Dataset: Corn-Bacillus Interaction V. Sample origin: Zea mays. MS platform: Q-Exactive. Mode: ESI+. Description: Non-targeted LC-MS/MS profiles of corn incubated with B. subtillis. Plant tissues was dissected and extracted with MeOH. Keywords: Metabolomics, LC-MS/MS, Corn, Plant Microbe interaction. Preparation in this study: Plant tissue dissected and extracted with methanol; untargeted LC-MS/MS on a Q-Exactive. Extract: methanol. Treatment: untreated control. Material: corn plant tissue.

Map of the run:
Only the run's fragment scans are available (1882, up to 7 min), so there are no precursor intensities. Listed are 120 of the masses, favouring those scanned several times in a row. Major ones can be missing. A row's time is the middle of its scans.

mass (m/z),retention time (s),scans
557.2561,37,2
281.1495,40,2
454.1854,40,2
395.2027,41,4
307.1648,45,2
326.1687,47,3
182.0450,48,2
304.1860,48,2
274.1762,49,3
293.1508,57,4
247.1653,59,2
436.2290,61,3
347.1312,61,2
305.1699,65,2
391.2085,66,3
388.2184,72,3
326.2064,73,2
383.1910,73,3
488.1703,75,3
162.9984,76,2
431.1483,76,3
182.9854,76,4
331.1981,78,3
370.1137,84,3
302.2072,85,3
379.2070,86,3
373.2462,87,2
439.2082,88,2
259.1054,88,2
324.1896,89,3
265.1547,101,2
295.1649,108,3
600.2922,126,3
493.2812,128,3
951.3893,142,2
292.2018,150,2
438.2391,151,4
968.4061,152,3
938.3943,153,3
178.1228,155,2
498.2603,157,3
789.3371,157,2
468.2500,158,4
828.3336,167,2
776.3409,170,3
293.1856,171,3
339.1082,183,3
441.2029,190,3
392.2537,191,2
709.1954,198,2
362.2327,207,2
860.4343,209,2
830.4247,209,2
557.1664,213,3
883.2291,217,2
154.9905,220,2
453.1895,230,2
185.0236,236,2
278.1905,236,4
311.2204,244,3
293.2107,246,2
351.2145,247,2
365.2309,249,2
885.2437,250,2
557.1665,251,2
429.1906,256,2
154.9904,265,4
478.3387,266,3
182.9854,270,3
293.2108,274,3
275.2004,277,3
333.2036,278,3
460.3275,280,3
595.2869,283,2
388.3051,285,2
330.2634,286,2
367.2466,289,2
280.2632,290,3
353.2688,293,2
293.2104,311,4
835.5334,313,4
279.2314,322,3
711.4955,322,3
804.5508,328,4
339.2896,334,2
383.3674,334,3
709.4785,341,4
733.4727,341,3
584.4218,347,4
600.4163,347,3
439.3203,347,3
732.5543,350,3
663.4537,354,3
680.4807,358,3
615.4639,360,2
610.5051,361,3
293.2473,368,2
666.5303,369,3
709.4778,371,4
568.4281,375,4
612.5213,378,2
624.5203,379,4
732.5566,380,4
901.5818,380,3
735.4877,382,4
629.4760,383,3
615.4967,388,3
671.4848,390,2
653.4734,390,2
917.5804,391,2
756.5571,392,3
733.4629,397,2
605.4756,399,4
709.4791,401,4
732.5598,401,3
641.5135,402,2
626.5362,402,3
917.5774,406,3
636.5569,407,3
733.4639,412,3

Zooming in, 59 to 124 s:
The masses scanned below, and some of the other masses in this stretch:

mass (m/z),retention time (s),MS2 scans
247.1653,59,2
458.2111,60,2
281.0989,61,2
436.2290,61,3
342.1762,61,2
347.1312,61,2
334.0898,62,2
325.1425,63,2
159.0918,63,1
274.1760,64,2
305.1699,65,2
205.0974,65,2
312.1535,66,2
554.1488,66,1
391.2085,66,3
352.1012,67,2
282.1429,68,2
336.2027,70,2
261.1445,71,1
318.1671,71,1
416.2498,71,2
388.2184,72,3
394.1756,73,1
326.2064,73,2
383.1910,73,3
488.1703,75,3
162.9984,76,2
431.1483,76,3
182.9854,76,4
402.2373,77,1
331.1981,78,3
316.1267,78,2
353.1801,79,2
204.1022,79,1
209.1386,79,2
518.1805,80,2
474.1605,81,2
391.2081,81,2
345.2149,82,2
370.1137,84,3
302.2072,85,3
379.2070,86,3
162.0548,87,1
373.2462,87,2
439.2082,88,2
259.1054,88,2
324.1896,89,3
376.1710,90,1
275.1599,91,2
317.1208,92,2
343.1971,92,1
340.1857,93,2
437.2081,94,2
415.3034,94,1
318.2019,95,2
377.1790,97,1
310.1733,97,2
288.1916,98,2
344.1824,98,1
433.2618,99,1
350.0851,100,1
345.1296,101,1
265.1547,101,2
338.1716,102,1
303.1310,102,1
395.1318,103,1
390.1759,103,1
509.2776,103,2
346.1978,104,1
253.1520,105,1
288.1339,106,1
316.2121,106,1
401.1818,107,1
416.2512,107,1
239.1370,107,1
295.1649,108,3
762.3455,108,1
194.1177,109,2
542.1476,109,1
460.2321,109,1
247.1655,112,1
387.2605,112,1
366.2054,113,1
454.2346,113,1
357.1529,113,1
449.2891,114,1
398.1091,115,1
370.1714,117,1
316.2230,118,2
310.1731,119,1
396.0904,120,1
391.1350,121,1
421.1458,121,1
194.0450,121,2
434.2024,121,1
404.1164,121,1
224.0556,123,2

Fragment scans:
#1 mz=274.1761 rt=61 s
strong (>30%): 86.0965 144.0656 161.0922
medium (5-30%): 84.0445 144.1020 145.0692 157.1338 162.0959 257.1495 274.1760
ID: Likely formula C12H23N3O4 ([M+H]+, ion C12H24N3O4+).
Possible structures for C12H23N3O4 [M+H]+ (probability):
- COC(=O)C(CCC(N)=O)NC(=O)C(N)CC(C)C (in silico) 0.13
- CCC(C)C(N)C(=O)NC(CCC(N)=O)C(=O)OC (in silico) 0.05
- not listed 0.82
Fragment ions:
- 274.1760: precursor
- 257.1495: C12H21N2O4+ (NH3 lost)
- 161.0922: C6H13N2O3+ (C6H11NO lost)
- 157.1338: C8H17N2O+ (C4H7NO3 lost)
- 144.1020: C7H14NO2+ (C5H10N2O2 lost)
- 144.0656: C6H10NO3+ (C6H14N2O lost)
- 86.0965: C5H12N+ (C7H12N2O4 lost)
- 84.0445: C4H6NO+ (C8H18N2O3 lost)

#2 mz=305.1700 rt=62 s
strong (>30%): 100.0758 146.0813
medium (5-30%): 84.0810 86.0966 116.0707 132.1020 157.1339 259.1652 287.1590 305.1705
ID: Likely formula C13H24N2O6 ([M+H]+, ion C13H25N2O6+).
Fragment ions:
- 305.1705: precursor
- 287.1590: C13H23N2O5+ (H2O lost)
- 259.1652: C12H23N2O4+ (CH2O2 lost)
- 157.1339: C8H17N2O+ (C5H8O5 lost)
- 146.0813: C6H12NO3+ (C7H13NO3 lost)
- 132.1020: C6H14NO2+ (C7H11NO4 lost)
- 116.0707: C5H10NO2+ (C8H15NO4 lost)
- 100.0758: C5H10NO+
- 86.0966: C5H12N+
- 84.0810: C5H10N+

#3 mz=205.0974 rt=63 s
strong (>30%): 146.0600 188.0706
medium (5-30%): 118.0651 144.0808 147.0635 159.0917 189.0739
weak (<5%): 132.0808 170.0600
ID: [M+H]+ of Tryptophan (C11H12N2O2); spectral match. NC(Cc1c[nH]c2ccccc12)C(=O)O Alternative with the same formula: O=C(O)CNCc1c[nH]c2ccccc12.
Fragment ions:
- 188.0706: C11H10NO2+ (NH3 lost)
- 170.0600: C11H8NO+ (H2O + NH3 lost)
- 159.0917: C10H11N2+ (CH2O2 lost)
- 146.0600: C9H8NO+ (C2H5NO lost)
- 144.0808: C10H10N+ (CH3NO2 lost)
- 132.0808: C9H10N+ (C2H3NO2 lost)
- 118.0651: C8H8N+ (C3H5NO2 lost)

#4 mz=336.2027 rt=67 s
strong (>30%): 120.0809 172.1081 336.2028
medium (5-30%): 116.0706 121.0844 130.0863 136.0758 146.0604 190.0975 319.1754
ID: Likely formula C16H25N5O3 ([M+H]+, ion C16H26N5O3+).
Possible structures for C16H25N5O3 [M+H]+ (probability):
- COC(=O)C(CCCNC(=N)N)NC(=O)C(N)Cc1ccccc1 (in silico) 0.09
- N=C(N)NCCCCC(NC(=O)C(N)Cc1ccccc1)C(=O)O (in silico) 0.04
- not listed 0.87
Fragment ions:
- 336.2028: precursor
- 319.1754: C16H23N4O3+ (NH3 lost)
- 190.0975: C10H12N3O+ (C6H14N2O2 lost)
- 172.1081: C7H14N3O2+ (C9H12N2O lost)
- 146.0604: C9H8NO+ (C7H18N4O2 lost)
- 136.0758: C8H10NO+
- 130.0863: C6H12NO2+
- 120.0809: C8H10N+
- 116.0706: C5H10NO2+

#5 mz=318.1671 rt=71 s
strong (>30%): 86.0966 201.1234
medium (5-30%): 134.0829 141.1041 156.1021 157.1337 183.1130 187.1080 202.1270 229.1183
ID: Likely formula C13H23N3O6 ([M+H]+, ion C13H24N3O6+).
Possible structures for C13H23N3O6 [M+H]+ (probability):
- Asp-Leu-Ala, CC(C)CC(NC(=O)C(N)CC(=O)O)C(=O)NC(C)C(=O)O 0.12
- Asp-Ile-Ala, CCC(C)C(NC(=O)C(N)CC(=O)O)C(=O)NC(C)C(=O)O 0.07
- not listed 0.81
Fragment ions:
- 229.1183: C10H17N2O4+ (C3H7NO2 lost)
- 201.1234: C9H17N2O3+ (C4H7NO3 lost)
- 187.1080: C8H15N2O3+ (C5H9NO3 lost)
- 183.1130: C9H15N2O2+ (C4H9NO4 lost)
- 157.1337: C8H17N2O+ (C5H7NO5 lost)
- 156.1021: C8H14NO2+ (C5H10N2O4 lost)
- 86.0966: C5H12N+

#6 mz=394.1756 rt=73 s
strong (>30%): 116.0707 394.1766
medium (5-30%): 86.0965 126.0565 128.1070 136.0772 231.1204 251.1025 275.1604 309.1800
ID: By mass alone: 116.0707 C5H10NO2+, 86.0965 C5H12N+. No formula scored well. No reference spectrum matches.

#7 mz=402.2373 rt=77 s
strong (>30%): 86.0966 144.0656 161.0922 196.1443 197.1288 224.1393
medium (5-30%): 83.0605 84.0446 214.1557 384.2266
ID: Likely formula C17H31N5O6 ([M+H]+, ion C17H32N5O6+).
Possible structures for C17H31N5O6 [M+H]+ (probability):
- COC(=O)C(CCC(N)=O)NC(=O)C(CC(C)C)NC(=O)C(N)CCC(N)=O (in silico) 0.19
- not listed 0.81
Fragment ions:
- 384.2266: C17H30N5O5+ (H2O lost)
- 224.1393: C11H18N3O2+ (C6H14N2O4 lost)
- 214.1557: C10H20N3O2+ (C7H12N2O4 lost)
- 197.1288: C10H17N2O2+
- 196.1443: C10H18N3O+
- 161.0922: C6H13N2O3+
- 144.0656: C6H10NO3+
- 86.0966: C5H12N+
- 84.0446: C4H6NO+
- 83.0605: C4H7N2+

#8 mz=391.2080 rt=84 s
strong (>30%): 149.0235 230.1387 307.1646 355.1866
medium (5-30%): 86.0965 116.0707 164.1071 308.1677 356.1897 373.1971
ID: Likely formula C17H30N2O8 ([M+H]+, ion C17H31N2O8+).
Possible structures for C17H30N2O8 [M+H]+ (probability):
- CC(C)CC(NCC(=O)C(O)C(O)C(O)CO)C(=O)N1CCCC1C(=O)O (in silico) 0.15
- not listed 0.85
Fragment ions:
- 373.1971: C17H29N2O7+ (H2O lost)
- 355.1866: C17H27N2O6+ (2 H2O lost)
- 307.1646: C16H23N2O4+
- 230.1387: C11H20NO4+ (C6H11NO4 lost)
- 164.1071: C10H14NO+
- 149.0235: C8H5O3+
- 116.0707: C5H10NO2+
- 86.0965: C5H12N+

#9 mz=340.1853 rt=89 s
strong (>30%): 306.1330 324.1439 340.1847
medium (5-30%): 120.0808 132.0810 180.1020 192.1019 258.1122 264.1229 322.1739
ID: Best ion formula, uncertain: C14H27N3NaO5+. Another ion of the same compound would help confirm this.

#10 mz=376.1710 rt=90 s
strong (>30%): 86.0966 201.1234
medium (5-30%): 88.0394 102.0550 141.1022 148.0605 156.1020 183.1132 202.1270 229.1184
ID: Likely formula C15H25N3O8 ([M+H]+, ion C15H26N3O8+).
Possible structures for C15H25N3O8 [M+H]+ (probability):
- Asp-Ile-Glu, CCC(C)C(NC(=O)C(N)CC(=O)O)C(=O)NC(CCC(=O)O)C(=O)O 0.11
- Asp-Leu-Glu, CC(C)CC(NC(=O)C(N)CC(=O)O)C(=O)NC(CCC(=O)O)C(=O)O 0.09
- CC(C)CC(NC(=O)CC(N)C(=O)O)C(=O)NC(CCC(=O)O)C(=O)O (in silico) 0.04
- not listed 0.76
Fragment ions:
- 229.1184: C10H17N2O4+ (C5H9NO4 lost)
- 201.1234: C9H17N2O3+ (C6H9NO5 lost)
- 183.1132: C9H15N2O2+ (C6H11NO6 lost)
- 156.1020: C8H14NO2+
- 148.0605: C5H10NO4+
- 141.1022: C7H13N2O+
- 102.0550: C4H8NO2+
- 88.0394: C3H6NO2+
- 86.0966: C5H12N+

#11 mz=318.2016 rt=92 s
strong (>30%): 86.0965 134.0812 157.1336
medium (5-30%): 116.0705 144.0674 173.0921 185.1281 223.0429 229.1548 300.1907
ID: Likely formula C14H27N3O5 ([M+H]+, ion C14H28N3O5+).
Fragment ions:
- 300.1907: C14H26N3O4+ (H2O lost)
- 229.1548: C11H21N2O3+ (C3H7NO2 lost)
- 185.1281: C9H17N2O2+ (C5H11NO3 lost)
- 173.0921: C7H13N2O3+ (C7H15NO2 lost)
- 157.1336: C8H17N2O+ (C6H11NO4 lost)
- 144.0674: C9H8N2+•
- 134.0812: C5H12NO3+ (C9H16N2O2 lost)
- 116.0705: C5H10NO2+
- 86.0965: C5H12N+

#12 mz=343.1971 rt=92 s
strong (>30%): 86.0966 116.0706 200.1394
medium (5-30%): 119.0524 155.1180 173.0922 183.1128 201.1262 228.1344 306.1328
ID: Likely formula C15H26N4O5 ([M+H]+, ion C15H27N4O5+).
Fragment ions:
- 228.1344: C10H18N3O3+ (C5H9NO2 lost)
- 201.1262: C12H15N3+•
- 200.1394: C9H18N3O2+ (C6H9NO3 lost)
- 183.1128: C9H15N2O2+ (C6H12N2O3 lost)
- 173.0922: C7H13N2O3+ (C8H14N2O2 lost)
- 155.1180: C8H15N2O+ (C7H12N2O4 lost)
- 116.0706: C5H10NO2+
- 86.0966: C5H12N+

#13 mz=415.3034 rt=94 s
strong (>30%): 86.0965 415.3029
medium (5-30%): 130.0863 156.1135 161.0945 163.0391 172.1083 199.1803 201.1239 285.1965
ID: Likely formula C19H38N6O4 ([M+H]+, ion C19H39N6O4+).
Fragment ions:
- 415.3029: precursor
- 201.1239: C9H17N2O3+
- 199.1803: C11H23N2O+
- 172.1083: C7H14N3O2+
- 163.0391: C9H7O3+
- 161.0945: C9H11N3+•
- 156.1135: C7H14N3O+
- 130.0863: C6H12NO2+
- 86.0965: C5H12N+

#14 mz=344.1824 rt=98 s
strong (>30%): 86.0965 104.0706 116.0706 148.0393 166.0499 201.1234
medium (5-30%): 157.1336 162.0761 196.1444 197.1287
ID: Best ion formula, uncertain: C15H26N3O6+.
Possible structures for C15H25N3O6 [M+H]+ (probability):
- Asp-Ile-Pro, CCC(C)C(NC(=O)C(N)CC(=O)O)C(=O)N1CCCC1C(=O)O 0.15
- Asp-Leu-Pro, CC(C)CC(NC(=O)C(N)CC(=O)O)C(=O)N1CCCC1C(=O)O 0.10
- Leu-Asp-Pro, CC(C)CC(N)C(=O)NC(CC(=O)O)C(=O)N1CCCC1C(=O)O 0.08
- Glu-Val-Pro, CC(C)C(NC(=O)C(N)CCC(=O)O)C(=O)N1CCCC1C(=O)O 0.06
- Ile-Asp-Pro, CCC(C)C(N)C(=O)NC(CC(=O)O)C(=O)N1CCCC1C(=O)O 0.04
- not listed 0.57
Fragment ions:
- 201.1234: C9H17N2O3+ (C6H9NO3 lost)
- 197.1287: C10H17N2O2+ (C5H9NO4 lost)
- 196.1444: C10H18N3O+ (C5H8O5 lost)
- 166.0499: C8H8NO3+ (C7H18N2O3 lost)
- 162.0761: C6H12NO4+ (C9H14N2O2 lost)
- 157.1336: C8H17N2O+ (C7H9NO5 lost)
- 148.0393: C8H6NO2+
- 116.0706: C5H10NO2+
- 104.0706: C4H10NO2+
- 86.0965: C5H12N+

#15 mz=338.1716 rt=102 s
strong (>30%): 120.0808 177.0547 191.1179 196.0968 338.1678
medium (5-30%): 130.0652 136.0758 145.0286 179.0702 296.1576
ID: Likely formula C16H23N3O5 ([M+H]+, ion C16H24N3O5+). Likely class: Polypeptides.
Possible structures for C16H23N3O5 [M+H]+ (probability):
- Ala-Phe-Thr, CC(N)C(=O)NC(Cc1ccccc1)C(=O)NC(C(=O)O)C(C)O 0.08
- COC(=O)C(Cc1ccc(O)cc1)NC(=O)C(C)NC(=O)C(C)N (in silico) 0.05
- Phe-Ala-Thr, CC(NC(=O)C(N)Cc1ccccc1)C(=O)NC(C(=O)O)C(C)O 0.03
- not listed 0.84
Fragment ions:
- 338.1678: precursor
- 196.0968: C10H14NO3+ (C6H10N2O2 lost)
- 191.1179: C11H15N2O+ (C5H9NO4 lost)
- 179.0702: C10H11O3+ (C6H13N3O2 lost)
- 177.0547: C10H9O3+ (C6H15N3O2 lost)
- 145.0286: C9H5O2+ (C7H19N3O3 lost)
- 136.0758: C8H10NO+
- 130.0652: C9H8N+
- 120.0808: C8H10N+

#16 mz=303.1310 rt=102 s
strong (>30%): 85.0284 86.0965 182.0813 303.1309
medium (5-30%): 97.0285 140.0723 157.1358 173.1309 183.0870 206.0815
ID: Likely formula C14H20N2O4 ([M+Na]+, ion C14H20N2NaO4+). Another ion of the same compound would help confirm this.
Fragment ions:
- 303.1309: precursor
- 206.0815: C11H12NO3+ (C3H8NNaO lost)
- 182.0813: C9H12NO3+ (C5H8NNaO lost)
- 97.0285: C5H5O2+
- 86.0965: C5H12N+
- 85.0284: C4H5O2+

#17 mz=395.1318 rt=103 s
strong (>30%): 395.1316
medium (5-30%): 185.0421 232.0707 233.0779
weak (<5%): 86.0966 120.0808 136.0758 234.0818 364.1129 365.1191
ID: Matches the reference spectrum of Syringin. Formula C17H24O9, ion [M+Na]+, structure COc1cc(C=CCO)cc(OC)c1OC1OC(CO)C(O)C(O)C1O. Stereochemistry is not determined.
Fragment ions:
- 395.1316: precursor
- 364.1129: C16H21NaO8+•
- 233.0779: C11H14NaO4+ (C6H10O5 lost)
- 232.0707: C11H13NaO4+•
- 185.0421: C6H10NaO5+

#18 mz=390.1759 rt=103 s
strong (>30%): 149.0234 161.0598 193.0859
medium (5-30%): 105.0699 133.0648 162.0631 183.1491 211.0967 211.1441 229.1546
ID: Elutes with scan 17, and together they fit one molecule, C17H24O9, as [M+Na]+ there and [M+NH4]+ here. That would make the ion C17H28NO9+.
Fragment ions:
- 211.0967: C11H15O4+ (C6H13NO5 lost)
- 193.0859: C11H13O3+ (C6H15NO6 lost)
- 161.0598: C10H9O2+
- 149.0234: C8H5O3+
- 133.0648: C9H9O+
- 105.0699: C8H9+

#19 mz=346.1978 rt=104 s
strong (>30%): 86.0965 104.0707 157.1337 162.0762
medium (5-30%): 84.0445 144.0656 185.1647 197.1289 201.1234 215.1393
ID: Likely formula C15H27N3O6 ([M+H]+, ion C15H28N3O6+).
Fragment ions:
- 215.1393: C10H19N2O3+ (C5H9NO3 lost)
- 201.1234: C9H17N2O3+ (C6H11NO3 lost)
- 197.1289: C10H17N2O2+ (C5H11NO4 lost)
- 185.1647: C10H21N2O+ (C5H7NO5 lost)
- 162.0762: C6H12NO4+ (C9H16N2O2 lost)
- 157.1337: C8H17N2O+ (C7H11NO5 lost)
- 144.0656: C6H10NO3+
- 104.0707: C4H10NO2+
- 86.0965: C5H12N+
- 84.0445: C4H6NO+

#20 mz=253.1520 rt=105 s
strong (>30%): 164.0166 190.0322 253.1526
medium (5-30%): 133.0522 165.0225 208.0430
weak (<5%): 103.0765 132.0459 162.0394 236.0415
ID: Best ion formula, uncertain: C11H22N2NaO3+. Another ion of the same compound would help confirm this. Much of the strong signal is not assigned to this ion.

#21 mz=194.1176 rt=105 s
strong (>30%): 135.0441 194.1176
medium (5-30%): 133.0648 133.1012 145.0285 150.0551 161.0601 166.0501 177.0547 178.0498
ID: Best ion formula, uncertain: C11H16NO2+.
Fragment ions:
- 194.1176: precursor
- 150.0551: C8H8NO2+ (C3H8 lost)
- 135.0441: C8H7O2+ (C3H9N lost)
- 133.1012: C10H13+ (CH3NO2 lost)
- 133.0648: C9H9O+ (C2H7NO lost)

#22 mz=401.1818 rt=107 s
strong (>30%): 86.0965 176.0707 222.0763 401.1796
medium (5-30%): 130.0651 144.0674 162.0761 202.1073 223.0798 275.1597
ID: Formula candidates: C20H25N4O5+ 0.78. Top candidate: [M+H]+ of C20H24N4O5. Under C20H25N4O5+: peaks explained: 222.0763 C11H12NO4+, 202.1073 C9H16NO4+, 176.0707 C10H10NO2+, 162.0761 C6H12NO4+, 130.0651 C9H8N+, 86.0965 C5H12N+. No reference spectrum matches.

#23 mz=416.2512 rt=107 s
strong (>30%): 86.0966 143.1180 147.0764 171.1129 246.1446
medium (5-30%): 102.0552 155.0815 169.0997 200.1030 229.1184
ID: By mass alone: 147.0764 C5H11N2O3+, 102.0552 C4H8NO2+, 86.0966 C5H12N+. No formula scored well. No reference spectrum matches.

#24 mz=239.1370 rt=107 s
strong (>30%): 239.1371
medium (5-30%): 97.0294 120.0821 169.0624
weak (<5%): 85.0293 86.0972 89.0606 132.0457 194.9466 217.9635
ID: Ion formula C10H20N2NaO3+; adduct and structure open. Another ion of the same compound would help confirm this.

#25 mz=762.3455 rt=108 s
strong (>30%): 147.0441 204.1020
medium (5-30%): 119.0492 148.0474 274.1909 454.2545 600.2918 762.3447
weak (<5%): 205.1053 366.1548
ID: Likely formula C37H51N3O14 ([M+H]+, ion C37H52N3O14+).
Possible structures for C37H51N3O14 [M+H]+ (probability):
- O=C(C=Cc1ccc(OC2OC(CO)C(O)C(O)C2O)cc1)NCCCCNCCCNC(=O)C=Cc1ccc(OC2OC(CO)C(O)C(O)C2O)cc1 (in silico) 0.13
- not listed 0.87
Fragment ions:
- 762.3447: precursor
- 600.2918: C31H42N3O9+ (C6H10O5 lost)
- 454.2545: C22H36N3O7+
- 366.1548: C18H24NO7+
- 274.1909: C16H24N3O+
- 204.1020: C12H14NO2+
- 147.0441: C9H7O2+
- 119.0492: C8H7O+

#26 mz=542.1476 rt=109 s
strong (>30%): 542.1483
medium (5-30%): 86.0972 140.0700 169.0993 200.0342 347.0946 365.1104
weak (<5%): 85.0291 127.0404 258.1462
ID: Likely formula C21H29NO14 ([M+Na]+, ion C21H29NNaO14+). Another ion of the same compound would help confirm this.
Fragment ions:
- 542.1483: precursor
- 347.0946: C12H20NaO10+ (C9H9NO4 lost)
- 258.1462: C14H21NNaO2+
- 200.0342: C11H6NO3+
- 140.0700: C7H10NO2+
- 86.0972: C5H12N+
- 85.0291: C4H5O2+

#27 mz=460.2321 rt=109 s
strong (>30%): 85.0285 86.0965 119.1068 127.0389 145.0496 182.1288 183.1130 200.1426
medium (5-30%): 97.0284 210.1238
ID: By mass alone: 119.1068 C6H15O2+, 86.0965 C5H12N+, 85.0285 C4H5O2+. No formula scored well. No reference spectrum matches.

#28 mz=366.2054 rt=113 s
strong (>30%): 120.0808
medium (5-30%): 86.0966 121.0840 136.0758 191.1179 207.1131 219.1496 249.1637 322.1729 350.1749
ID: By mass alone: 120.0808 C8H10N+, 86.0966 C5H12N+. Formula candidates: C15H32N3O5S+ 0.20. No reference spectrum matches.

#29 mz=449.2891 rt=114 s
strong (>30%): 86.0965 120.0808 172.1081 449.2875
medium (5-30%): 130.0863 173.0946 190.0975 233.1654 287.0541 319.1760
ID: Likely formula C22H36N6O4 ([M+H]+, ion C22H37N6O4+).
Fragment ions:
- 449.2875: precursor
- 319.1760: C16H23N4O3+ (C6H14N2O lost)
- 233.1654: C14H21N2O+
- 190.0975: C10H12N3O+
- 173.0946: C10H11N3+•
- 172.1081: C7H14N3O2+
- 130.0863: C6H12NO2+
- 120.0808: C8H10N+
- 86.0965: C5H12N+

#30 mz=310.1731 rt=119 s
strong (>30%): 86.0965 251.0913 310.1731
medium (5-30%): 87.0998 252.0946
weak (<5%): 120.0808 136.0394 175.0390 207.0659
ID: Likely formula C13H25N3O4 ([M+Na]+, ion C13H25N3NaO4+). Another ion of the same compound would help confirm this.
Fragment ions:
- 310.1731: precursor
- 86.0965: C5H12N+

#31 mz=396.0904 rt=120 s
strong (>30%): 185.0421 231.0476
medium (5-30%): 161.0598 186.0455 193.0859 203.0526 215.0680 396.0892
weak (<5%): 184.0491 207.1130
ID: [M+Na]+ of C15H19NO10; probably DIMBOA + O-Hex, COc1ccc2c(c1)OC(OC1OC(CO)C(O)C(O)C1O)C(=O)N2O or a near isomer.
Fragment ions:
- 396.0892: precursor
- 231.0476: C7H12NaO7+ (C8H7NO3 lost)
- 215.0680: C11H12NaO3+ (C4H7NO7 lost)
- 203.0526: C6H12NaO6+ (C9H7NO4 lost)
- 193.0859: C11H13O3+
- 185.0421: C6H10NaO5+
- 161.0598: C10H9O2+

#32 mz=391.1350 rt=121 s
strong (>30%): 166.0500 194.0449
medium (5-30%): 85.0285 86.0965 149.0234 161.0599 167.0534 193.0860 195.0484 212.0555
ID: Elutes with scan 31, and together they fit one molecule, C15H19NO10, as [M+Na]+ there and [M+NH4]+ here. [M+NH4]+ of C15H19NO10; probably DIMBOA + O-Hex, COc1ccc2c(c1)OC(OC1OC(CO)C(O)C(O)C1O)C(=O)N2O or a near isomer.
Fragment ions:
- 212.0555: C9H10NO5+ (C6H13NO5 lost)
- 194.0449: C9H8NO4+ (C6H15NO6 lost)
- 193.0860: C11H13O3+ (C4H10N2O7 lost)
- 166.0500: C8H8NO3+
- 161.0599: C10H9O2+
- 149.0234: C8H5O3+
- 86.0965: C5H12N+
- 85.0285: C4H5O2+

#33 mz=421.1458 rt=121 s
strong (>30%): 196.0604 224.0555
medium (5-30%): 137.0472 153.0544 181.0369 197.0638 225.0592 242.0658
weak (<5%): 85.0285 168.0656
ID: [M+NH4]+ of C16H21NO11; probably COc1ccc2c(c1OC)OC(OC1OC(CO)C(O)C(O)C1O)C(=O)N2O or a near isomer.
Fragment ions:
- 242.0658: C10H12NO6+ (C6H13NO5 lost)
- 224.0555: C10H10NO5+ (C6H15NO6 lost)
- 196.0604: C9H10NO4+
- 181.0369: C8H7NO4+•
- 153.0544: C8H9O3+

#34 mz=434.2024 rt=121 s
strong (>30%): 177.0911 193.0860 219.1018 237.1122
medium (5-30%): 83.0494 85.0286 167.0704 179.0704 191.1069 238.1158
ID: Likely formula C19H28O10 ([M+NH4]+, ion C19H32NO10+).
Fragment ions:
- 237.1122: C13H17O4+ (C6H15NO6 lost)
- 219.1018: C13H15O3+
- 193.0860: C11H13O3+
- 191.1069: C12H15O2+
- 179.0704: C10H11O3+
- 177.0911: C11H13O2+
- 167.0704: C9H11O3+
- 85.0286: C4H5O2+
- 83.0494: C5H7O+

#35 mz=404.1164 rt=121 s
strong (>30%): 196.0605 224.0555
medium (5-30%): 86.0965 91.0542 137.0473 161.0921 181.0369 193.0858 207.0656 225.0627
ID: Elutes with scan 33, and together they fit one molecule, C16H21NO11, as [M+NH4]+ there and [M+H]+ here. [M+H]+ of C16H21NO11; a weak lead is COc1ccc2c(c1OC)OC(OC1OC(CO)C(O)C(O)C1O)C(=O)N2O or something close to it.
Fragment ions:
- 225.0627: C10H11NO5+•
- 224.0555: C10H10NO5+ (C6H12O6 lost)
- 207.0656: C11H11O4+ (C5H11NO7 lost)
- 196.0605: C9H10NO4+
- 193.0858: C11H13O3+
- 181.0369: C8H7NO4+•
- 137.0473: C7H7NO2+•
- 91.0542: C7H7+
- 86.0965: C5H12N+

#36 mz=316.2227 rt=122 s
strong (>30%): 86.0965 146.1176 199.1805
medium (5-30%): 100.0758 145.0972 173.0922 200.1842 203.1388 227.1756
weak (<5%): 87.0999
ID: Likely formula C15H29N3O4 ([M+H]+, ion C15H30N3O4+).
Possible structures for C15H29N3O4 [M+H]+ (probability):
- Leu-Leu-Ala, CC(C)CC(N)C(=O)NC(CC(C)C)C(=O)NC(C)C(=O)O 0.21
- Leu-Ile-Ala, CCC(C)C(NC(=O)C(N)CC(C)C)C(=O)NC(C)C(=O)O 0.11
- Leu-Ala-Leu, CC(C)CC(N)C(=O)NC(C)C(=O)NC(CC(C)C)C(=O)O 0.09
- Ile-Ile-Ala, CCC(C)C(N)C(=O)NC(C(=O)NC(C)C(=O)O)C(C)CC 0.07
- Ile-Leu-Ala, CCC(C)C(N)C(=O)NC(CC(C)C)C(=O)NC(C)C(=O)O 0.06
- not listed 0.46
Fragment ions:
- 227.1756: C12H23N2O2+ (C3H7NO2 lost)
- 203.1388: C9H19N2O3+ (C6H11NO lost)
- 199.1805: C11H23N2O+ (C4H7NO3 lost)
- 173.0922: C7H13N2O3+ (C8H17NO lost)
- 146.1176: C7H16NO2+ (C8H14N2O2 lost)
- 145.0972: C6H13N2O2+ (C9H17NO2 lost)
- 100.0758: C5H10NO+
- 86.0965: C5H12N+

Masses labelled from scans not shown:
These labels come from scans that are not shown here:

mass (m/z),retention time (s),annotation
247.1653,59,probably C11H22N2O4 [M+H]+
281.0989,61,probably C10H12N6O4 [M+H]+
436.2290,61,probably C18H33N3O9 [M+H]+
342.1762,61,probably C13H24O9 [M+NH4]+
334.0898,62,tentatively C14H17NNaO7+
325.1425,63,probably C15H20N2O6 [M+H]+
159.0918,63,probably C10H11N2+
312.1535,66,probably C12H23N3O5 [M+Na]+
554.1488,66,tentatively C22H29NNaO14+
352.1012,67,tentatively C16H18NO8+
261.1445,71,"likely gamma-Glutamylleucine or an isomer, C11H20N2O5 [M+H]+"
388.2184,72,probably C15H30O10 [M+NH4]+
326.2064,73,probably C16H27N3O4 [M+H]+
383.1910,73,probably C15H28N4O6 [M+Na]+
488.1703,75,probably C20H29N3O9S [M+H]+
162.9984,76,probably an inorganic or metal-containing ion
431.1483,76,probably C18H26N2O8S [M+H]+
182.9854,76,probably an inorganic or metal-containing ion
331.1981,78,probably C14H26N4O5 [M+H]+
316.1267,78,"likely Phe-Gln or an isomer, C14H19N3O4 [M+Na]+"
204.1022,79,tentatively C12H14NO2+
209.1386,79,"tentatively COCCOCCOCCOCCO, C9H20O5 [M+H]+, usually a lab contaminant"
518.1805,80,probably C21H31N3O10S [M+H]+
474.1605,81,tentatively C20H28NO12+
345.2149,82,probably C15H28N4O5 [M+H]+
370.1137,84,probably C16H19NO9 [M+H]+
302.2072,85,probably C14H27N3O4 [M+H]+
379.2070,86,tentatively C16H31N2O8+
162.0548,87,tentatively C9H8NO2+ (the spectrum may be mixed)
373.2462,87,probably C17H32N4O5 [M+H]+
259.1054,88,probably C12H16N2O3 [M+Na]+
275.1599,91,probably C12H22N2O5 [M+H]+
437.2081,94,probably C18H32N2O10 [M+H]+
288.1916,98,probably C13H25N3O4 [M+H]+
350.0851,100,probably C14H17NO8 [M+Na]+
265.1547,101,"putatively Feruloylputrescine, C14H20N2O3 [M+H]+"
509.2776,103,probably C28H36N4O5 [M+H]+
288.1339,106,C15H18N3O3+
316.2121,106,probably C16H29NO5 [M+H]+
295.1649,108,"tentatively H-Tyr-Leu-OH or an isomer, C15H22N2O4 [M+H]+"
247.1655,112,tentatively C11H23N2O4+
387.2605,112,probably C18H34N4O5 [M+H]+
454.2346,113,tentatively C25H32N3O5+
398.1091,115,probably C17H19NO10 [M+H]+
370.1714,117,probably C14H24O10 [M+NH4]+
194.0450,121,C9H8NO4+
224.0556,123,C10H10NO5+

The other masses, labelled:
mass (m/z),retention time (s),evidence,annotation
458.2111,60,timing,probably [M+Na]+ of the molecule that gives 436.2290 (C18H33N3O9)
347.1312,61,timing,probably [M+Na]+ of the molecule that gives 342.1762 (C13H24O9)
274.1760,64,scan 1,probably C12H23N3O4 [M+H]+
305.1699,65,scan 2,probably C13H24N2O6 [M+H]+
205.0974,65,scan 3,"putatively Tryptophan or an isomer, C11H12N2O2 [M+H]+"
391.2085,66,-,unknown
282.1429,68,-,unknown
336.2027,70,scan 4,probably C16H25N5O3 [M+H]+
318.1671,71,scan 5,probably C13H23N3O6 [M+H]+
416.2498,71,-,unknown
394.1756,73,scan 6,unknown
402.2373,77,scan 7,probably C17H31N5O6 [M+H]+
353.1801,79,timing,probably [M+Na]+ of the molecule that gives 331.1981 (C14H26N4O5)
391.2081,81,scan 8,probably C17H30N2O8 [M+H]+
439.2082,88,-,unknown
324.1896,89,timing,probably [M+Na]+ of the molecule that gives 302.2072 (C14H27N3O4)
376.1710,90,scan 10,probably C15H25N3O8 [M+H]+
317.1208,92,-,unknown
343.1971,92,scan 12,probably C15H26N4O5 [M+H]+
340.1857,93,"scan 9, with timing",probably [M+Na]+ of the molecule that gives 318.2019 (C14H27N3O5)
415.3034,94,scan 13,probably C19H38N6O4 [M+H]+
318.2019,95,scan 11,probably C14H27N3O5 [M+H]+
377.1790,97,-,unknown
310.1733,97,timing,probably [M+Na]+ of the molecule that gives 288.1916 (C13H25N3O4)
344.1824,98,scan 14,tentatively C15H26N3O6+
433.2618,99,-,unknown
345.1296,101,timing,probably [M+NH4]+ of the molecule that gives 350.0851 (C14H17NO8)
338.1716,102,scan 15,probably C16H23N3O5 [M+H]+
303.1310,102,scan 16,probably C14H20N2O4 [M+Na]+
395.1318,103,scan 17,"putatively Syringin or an isomer, C17H24O9 [M+Na]+"
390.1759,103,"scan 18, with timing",probably [M+NH4]+ of the molecule that gives 395.1318 (putatively Syringin or an isomer)
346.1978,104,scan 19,probably C15H27N3O6 [M+H]+
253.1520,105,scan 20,tentatively C11H22N2NaO3+ (the spectrum may be mixed)
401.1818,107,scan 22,unknown
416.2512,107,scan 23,unknown
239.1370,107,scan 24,probably C10H20N2NaO3+
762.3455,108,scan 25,probably C37H51N3O14 [M+H]+
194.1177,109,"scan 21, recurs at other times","tentatively C11H16NO2+ (perhaps background, or a peak's tail)"
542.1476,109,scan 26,probably C21H29NO14 [M+Na]+
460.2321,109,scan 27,unknown
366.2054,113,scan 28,unknown
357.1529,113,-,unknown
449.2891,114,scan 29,probably C22H36N6O4 [M+H]+
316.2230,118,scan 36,probably C15H29N3O4 [M+H]+
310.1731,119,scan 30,probably C13H25N3O4 [M+Na]+
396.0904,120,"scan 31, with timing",probably [M+Na]+ of the molecule that gives 391.1350 (likely DIMBOA + O-Hex or an isomer)
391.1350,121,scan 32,"likely DIMBOA + O-Hex or an isomer, C15H19NO10 [M+NH4]+"
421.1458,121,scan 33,"likely COc1ccc2c(c1OC)OC(OC1OC(CO)C(O)C(O)C1O)C(=O)N2O or an isomer, C16H21NO11 [M+NH4]+"
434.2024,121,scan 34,probably C19H28O10 [M+NH4]+
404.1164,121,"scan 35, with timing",probably [M+H]+ of the molecule that gives 421.1458 (C16H21NO11)

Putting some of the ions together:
- At 61 s, 2 masses probably come from one molecule, C18H33N3O9: 436.2290 [M+H]+ and 458.2111 [M+Na]+.
- At 61 s, 2 masses probably come from one molecule, C13H24O9: 342.1762 [M+NH4]+ and 347.1312 [M+Na]+.
- At 78 s, 2 masses probably come from one molecule, C14H26N4O5: 331.1981 [M+H]+ and 353.1801 [M+Na]+.
- At 85 s, 2 masses probably come from one molecule, C14H27N3O4: 302.2072 [M+H]+ and 324.1896 [M+Na]+.
- At 95 s, 2 masses probably come from one molecule, C14H27N3O5: 318.2019 [M+H]+ and 340.1857 [M+Na]+.
- At 98 s, 2 masses probably come from one molecule, C13H25N3O4: 288.1916 [M+H]+ and 310.1733 [M+Na]+.
- At 100 s, 2 masses probably come from one molecule, C14H17NO8: 350.0851 [M+Na]+ and 345.1296 [M+NH4]+.
- At 103 s, 2 masses probably come from one molecule, putatively Syringin or an isomer (C17H24O9): 395.1318 [M+Na]+ and 390.1759 [M+NH4]+.
- At 121 s, 2 masses probably come from one molecule, likely DIMBOA + O-Hex or an isomer (C15H19NO10): 391.1350 [M+NH4]+ and 396.0904 [M+Na]+.
- At 121 s, 2 masses probably come from one molecule, likely COc1ccc2c(c1OC)OC(OC1OC(CO)C(O)C(O)C1O)C(=O)N2O or an isomer (C16H21NO11): 421.1458 [M+NH4]+ and 404.1164 [M+H]+.